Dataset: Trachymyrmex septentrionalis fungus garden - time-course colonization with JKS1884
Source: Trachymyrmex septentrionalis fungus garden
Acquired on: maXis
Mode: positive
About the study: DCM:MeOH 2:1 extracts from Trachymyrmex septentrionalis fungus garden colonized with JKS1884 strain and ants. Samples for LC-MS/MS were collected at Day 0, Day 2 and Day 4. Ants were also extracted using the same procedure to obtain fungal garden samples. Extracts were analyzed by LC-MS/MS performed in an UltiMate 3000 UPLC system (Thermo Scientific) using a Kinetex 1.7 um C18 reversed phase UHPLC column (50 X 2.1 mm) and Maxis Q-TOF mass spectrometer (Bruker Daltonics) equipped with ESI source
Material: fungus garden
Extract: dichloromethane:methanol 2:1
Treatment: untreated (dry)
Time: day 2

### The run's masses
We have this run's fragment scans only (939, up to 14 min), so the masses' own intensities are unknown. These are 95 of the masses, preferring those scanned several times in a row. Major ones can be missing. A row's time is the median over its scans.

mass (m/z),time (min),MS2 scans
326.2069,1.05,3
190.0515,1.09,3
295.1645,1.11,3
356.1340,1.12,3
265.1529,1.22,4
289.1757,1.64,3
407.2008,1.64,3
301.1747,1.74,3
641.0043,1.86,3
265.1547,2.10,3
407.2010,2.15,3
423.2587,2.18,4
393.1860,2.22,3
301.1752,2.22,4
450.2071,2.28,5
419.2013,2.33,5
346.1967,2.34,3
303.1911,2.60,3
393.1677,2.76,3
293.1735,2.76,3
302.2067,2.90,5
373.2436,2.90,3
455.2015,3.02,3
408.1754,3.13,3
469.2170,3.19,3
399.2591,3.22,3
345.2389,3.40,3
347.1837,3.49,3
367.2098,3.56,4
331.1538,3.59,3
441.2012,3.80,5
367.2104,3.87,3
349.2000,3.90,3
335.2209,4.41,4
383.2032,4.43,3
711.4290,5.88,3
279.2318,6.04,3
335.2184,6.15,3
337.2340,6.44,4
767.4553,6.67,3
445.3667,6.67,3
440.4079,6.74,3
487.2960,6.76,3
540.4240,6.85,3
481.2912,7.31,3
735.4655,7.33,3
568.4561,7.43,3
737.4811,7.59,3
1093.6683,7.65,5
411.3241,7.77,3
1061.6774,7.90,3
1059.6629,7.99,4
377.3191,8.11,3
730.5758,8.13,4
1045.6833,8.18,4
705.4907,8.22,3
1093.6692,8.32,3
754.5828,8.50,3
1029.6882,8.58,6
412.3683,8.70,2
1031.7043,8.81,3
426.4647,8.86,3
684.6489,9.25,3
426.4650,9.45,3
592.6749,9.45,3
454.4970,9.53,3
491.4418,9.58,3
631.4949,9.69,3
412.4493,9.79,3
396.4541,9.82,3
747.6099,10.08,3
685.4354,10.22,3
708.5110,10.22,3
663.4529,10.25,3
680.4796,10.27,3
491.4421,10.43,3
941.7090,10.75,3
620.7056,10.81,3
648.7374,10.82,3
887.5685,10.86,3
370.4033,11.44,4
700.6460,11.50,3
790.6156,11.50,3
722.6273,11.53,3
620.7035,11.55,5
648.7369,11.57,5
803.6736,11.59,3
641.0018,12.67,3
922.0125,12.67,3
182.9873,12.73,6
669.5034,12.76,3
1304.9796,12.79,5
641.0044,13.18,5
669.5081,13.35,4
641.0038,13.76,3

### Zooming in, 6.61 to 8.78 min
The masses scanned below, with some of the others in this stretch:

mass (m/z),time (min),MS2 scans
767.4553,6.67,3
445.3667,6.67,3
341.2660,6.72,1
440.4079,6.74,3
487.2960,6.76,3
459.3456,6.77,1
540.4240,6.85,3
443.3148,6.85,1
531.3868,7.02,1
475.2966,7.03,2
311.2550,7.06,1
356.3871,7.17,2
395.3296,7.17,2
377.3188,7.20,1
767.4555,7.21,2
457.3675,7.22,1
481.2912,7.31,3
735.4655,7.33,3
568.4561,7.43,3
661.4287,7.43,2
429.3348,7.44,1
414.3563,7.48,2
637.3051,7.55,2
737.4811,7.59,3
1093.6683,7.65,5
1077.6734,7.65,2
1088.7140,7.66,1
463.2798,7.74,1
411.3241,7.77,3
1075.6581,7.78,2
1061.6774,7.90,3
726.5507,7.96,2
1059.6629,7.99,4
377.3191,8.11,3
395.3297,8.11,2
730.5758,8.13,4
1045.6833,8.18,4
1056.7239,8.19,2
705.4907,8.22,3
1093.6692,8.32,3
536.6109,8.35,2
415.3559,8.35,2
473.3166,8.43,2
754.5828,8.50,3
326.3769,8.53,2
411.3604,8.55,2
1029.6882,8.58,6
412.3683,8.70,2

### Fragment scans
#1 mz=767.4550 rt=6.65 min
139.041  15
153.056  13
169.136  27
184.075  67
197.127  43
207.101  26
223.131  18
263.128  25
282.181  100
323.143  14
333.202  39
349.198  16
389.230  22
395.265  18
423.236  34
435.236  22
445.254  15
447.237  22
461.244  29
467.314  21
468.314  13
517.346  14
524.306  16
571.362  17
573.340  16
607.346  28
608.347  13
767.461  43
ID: By mass alone: 169.136 C9H17N2O+, 139.041 C7H7O3+.

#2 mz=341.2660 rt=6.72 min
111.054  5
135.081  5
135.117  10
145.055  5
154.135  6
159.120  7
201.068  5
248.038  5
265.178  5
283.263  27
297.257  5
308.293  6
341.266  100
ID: Ranked ion formulas (unconfirmed): C20H37O4+ 0.17. By mass alone: 135.117 C10H15+.

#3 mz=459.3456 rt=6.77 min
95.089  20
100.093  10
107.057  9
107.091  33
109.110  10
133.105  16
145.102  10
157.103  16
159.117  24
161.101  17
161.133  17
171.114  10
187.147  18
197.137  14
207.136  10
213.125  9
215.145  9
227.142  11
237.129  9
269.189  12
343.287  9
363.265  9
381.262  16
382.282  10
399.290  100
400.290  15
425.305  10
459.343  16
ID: Composition C29H47O4+; not identified further.

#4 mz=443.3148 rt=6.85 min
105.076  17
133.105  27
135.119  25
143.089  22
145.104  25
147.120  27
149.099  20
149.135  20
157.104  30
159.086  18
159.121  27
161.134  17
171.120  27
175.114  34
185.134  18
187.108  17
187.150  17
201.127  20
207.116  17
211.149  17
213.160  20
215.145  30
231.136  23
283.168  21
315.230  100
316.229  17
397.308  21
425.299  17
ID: By mass alone: 161.134 C12H17+.

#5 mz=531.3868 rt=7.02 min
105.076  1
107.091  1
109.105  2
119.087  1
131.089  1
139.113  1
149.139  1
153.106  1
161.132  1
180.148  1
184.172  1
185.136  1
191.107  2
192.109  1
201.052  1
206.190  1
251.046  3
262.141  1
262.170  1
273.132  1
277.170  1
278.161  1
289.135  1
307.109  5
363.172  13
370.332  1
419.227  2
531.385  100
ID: By mass alone: 139.113 C9H15O+, 119.087 C9H11+.

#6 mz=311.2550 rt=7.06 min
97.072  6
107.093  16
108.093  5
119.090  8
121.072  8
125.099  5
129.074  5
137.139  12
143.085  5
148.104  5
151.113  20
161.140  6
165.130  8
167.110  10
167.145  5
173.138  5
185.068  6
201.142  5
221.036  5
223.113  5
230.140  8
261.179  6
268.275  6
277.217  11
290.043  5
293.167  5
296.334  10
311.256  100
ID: By mass alone: 161.140 C6H17N4O+.

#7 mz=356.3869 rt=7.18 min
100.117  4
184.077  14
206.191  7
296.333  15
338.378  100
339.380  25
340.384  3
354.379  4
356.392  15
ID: Ion C23H50NO+, likely [M+H]+ of C23H49NO; structure open.
Annotated peaks: 296.333: C20H42N+; 338.378: C23H48N+; 356.392: C23H50NO+ (precursor)

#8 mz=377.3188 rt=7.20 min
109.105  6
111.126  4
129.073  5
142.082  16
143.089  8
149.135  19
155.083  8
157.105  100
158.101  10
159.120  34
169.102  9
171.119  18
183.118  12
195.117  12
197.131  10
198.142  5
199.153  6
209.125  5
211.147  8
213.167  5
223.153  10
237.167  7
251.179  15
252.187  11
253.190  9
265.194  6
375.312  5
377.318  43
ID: By mass alone: 171.119 C13H15+, 169.102 C13H13+.

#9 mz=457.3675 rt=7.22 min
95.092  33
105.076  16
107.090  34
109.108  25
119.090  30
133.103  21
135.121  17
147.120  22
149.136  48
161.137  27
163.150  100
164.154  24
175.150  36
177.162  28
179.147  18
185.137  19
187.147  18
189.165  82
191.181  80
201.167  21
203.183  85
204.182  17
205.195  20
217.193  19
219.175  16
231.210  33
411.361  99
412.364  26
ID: Composition C30H49O3+; not identified further. A better scan would help confirm this.

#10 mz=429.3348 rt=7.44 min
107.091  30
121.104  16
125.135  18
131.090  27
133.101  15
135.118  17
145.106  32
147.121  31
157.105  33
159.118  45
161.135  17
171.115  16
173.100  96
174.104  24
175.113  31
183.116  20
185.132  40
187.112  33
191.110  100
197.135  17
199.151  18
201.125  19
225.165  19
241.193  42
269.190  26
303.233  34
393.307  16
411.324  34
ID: By mass alone: 159.118 C12H15+, 135.118 C10H15+, 133.101 C10H13+.

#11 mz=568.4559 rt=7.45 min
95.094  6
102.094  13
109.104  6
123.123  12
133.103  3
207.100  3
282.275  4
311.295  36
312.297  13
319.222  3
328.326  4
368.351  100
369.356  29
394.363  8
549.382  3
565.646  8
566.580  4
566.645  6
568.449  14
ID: Ion formula probably C33H62NO6+. A better scan would help confirm this.

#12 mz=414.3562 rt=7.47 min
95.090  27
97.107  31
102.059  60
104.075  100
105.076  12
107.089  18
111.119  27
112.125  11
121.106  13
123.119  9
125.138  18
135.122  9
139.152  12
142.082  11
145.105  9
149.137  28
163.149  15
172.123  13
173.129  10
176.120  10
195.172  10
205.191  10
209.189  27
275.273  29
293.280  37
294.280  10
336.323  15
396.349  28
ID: Composition C24H48NO4+; not identified further. Much of the strong signal is not assigned to this ion.

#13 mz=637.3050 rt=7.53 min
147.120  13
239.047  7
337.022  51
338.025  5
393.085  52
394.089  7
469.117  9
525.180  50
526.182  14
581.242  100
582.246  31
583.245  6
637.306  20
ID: Ion formula probably C33H51O8P2+.

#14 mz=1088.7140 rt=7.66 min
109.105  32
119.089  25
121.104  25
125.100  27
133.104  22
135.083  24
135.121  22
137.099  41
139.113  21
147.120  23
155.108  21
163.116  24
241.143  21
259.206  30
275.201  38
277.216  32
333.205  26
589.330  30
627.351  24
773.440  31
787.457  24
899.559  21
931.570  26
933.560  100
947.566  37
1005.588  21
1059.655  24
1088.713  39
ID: Tentatively the lipid PI 52:10 (C61H99O13P, [M+NH4]+).
Annotated peaks: 139.113: C9H15O+; 155.108: C9H15O2+; 241.143: C13H21O4+; 259.206: C18H27O+; 275.201: C18H27O2+; 773.440: C43H66O10P+; 787.457: C44H68O10P+; 931.570: C52H84O12P+; 933.560: C51H82O13P+; 947.566: C52H84O13P+; 1088.713: C61H103NO13P+ (precursor)

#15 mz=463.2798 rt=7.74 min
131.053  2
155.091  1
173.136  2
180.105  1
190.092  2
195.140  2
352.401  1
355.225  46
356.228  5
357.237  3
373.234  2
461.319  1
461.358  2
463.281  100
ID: Tentatively Jiangxienone, CC(C)C(C)C=CC(C)C1CCC2C(=CC(=O)OC3(C)CCC=CC3=O)C(=O)CCC21C (C28H40O4, [M+Na]+). A better scan would help confirm this.
Ranked candidates for C28H40O4 [M+Na]+: Jiangxienone, CC(C)C(C)C=CC(C)C1CCC2C(=CC(=O)OC3(C)CCC=CC3=O)C(=O)CCC21C 61%; none of these 39%
Annotated peaks: 355.225: C21H32NaO3+; 463.281: C28H40NaO4+ (precursor)

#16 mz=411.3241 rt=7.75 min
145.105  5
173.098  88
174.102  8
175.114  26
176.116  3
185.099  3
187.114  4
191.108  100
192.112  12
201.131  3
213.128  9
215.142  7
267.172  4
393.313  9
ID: Ion C28H43O2+, likely [M+H]+ of C28H42O2; structure open. Likely class: Steroids and steroid derivatives.
Ranked candidates: C=C(CCC(C)C1CCC2C3=C(CCC21C)C1(C)CCC(O)CC1=CC3=O)C(C)C as [M+H]+ (in silico) 18%; Ergosterol peroxide, CC(C)C(C)C=CC(C)C1CCC2C1(C)CCC1C23C=CC2(CC(O)CCC12C)OO3 as [M+H-H2O]+ 13%; none of these 69%
Annotated peaks: 173.098: C12H13O+; 175.114: C12H15O+; 191.108: C12H15O2+; 213.128: C15H17O+

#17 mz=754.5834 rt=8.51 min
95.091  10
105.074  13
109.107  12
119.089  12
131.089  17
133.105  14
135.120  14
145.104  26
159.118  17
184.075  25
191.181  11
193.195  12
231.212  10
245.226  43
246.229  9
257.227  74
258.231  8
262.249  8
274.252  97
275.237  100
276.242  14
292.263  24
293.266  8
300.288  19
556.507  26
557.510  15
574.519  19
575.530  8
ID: Ion C43H80NO9+, likely [M+H]+ of C43H79NO9; structure open. Likely class: Sphingolipids.
Annotated peaks: 159.118: C12H15+; 191.181: C14H23+; 231.212: C17H27+; 245.226: C18H29+; 257.227: C19H29+; 275.237: C19H31O+; 292.263: C19H34NO+; 557.510: C41H65+

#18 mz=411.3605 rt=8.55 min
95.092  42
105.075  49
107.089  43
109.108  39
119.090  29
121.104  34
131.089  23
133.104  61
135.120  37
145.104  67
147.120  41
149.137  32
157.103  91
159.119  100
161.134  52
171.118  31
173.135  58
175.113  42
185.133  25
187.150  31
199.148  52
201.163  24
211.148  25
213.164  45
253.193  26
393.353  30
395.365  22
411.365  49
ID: Composition C29H47O+; not identified further. A better scan would help confirm this. Much of the strong signal is not assigned to this ion.

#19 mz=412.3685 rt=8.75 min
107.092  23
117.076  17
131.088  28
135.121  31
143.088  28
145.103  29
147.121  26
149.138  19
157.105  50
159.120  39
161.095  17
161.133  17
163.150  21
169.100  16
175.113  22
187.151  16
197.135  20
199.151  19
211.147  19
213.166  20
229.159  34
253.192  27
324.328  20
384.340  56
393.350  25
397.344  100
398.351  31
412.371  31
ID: Precursor loses C2H4 to 384.340. By mass alone: 161.133 C12H17+.

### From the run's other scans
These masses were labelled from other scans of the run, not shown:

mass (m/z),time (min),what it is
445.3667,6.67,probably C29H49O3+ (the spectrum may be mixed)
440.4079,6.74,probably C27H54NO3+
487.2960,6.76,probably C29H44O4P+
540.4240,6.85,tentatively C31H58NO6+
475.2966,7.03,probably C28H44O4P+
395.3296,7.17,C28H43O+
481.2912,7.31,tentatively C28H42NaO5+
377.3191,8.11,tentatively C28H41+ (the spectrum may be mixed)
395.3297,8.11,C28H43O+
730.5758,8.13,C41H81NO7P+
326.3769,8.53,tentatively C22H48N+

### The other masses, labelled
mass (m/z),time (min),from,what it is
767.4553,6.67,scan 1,no label
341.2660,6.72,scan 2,no label
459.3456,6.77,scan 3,probably C29H47O4+
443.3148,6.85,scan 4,no label
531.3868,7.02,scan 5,no label
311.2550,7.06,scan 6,no label
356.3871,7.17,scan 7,probably C23H49NO [M+H]+
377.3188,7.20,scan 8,no label
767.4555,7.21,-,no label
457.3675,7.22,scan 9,probably C30H49O3+
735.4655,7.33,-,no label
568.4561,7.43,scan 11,tentatively C33H62NO6+
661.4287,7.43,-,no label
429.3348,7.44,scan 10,no label
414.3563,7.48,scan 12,probably C24H48NO4+ (the spectrum may be mixed)
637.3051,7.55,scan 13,tentatively C33H51O8P2+
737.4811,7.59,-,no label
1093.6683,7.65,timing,probably [M+Na]+ of the molecule that gives 1088.7140 (tentatively PI 52:10)
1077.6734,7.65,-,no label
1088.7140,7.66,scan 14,"tentatively PI 52:10, C61H99O13P [M+NH4]+"
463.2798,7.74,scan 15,"tentatively Jiangxienone, C28H40O4 [M+Na]+"
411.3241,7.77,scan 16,probably C28H42O2 [M+H]+
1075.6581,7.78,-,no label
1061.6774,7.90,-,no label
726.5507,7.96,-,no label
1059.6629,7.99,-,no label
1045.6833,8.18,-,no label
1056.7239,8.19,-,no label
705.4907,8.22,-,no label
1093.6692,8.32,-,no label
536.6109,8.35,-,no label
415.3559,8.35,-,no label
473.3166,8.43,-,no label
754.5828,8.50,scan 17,probably C43H79NO9 [M+H]+
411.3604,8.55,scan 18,probably C29H47O+ (the spectrum may be mixed)
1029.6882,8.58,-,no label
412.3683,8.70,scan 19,no label

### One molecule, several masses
- At 7.66 min, 2 masses probably come from one molecule, tentatively PI 52:10 (C61H99O13P): 1088.7140 [M+NH4]+ and 1093.6683 [M+Na]+.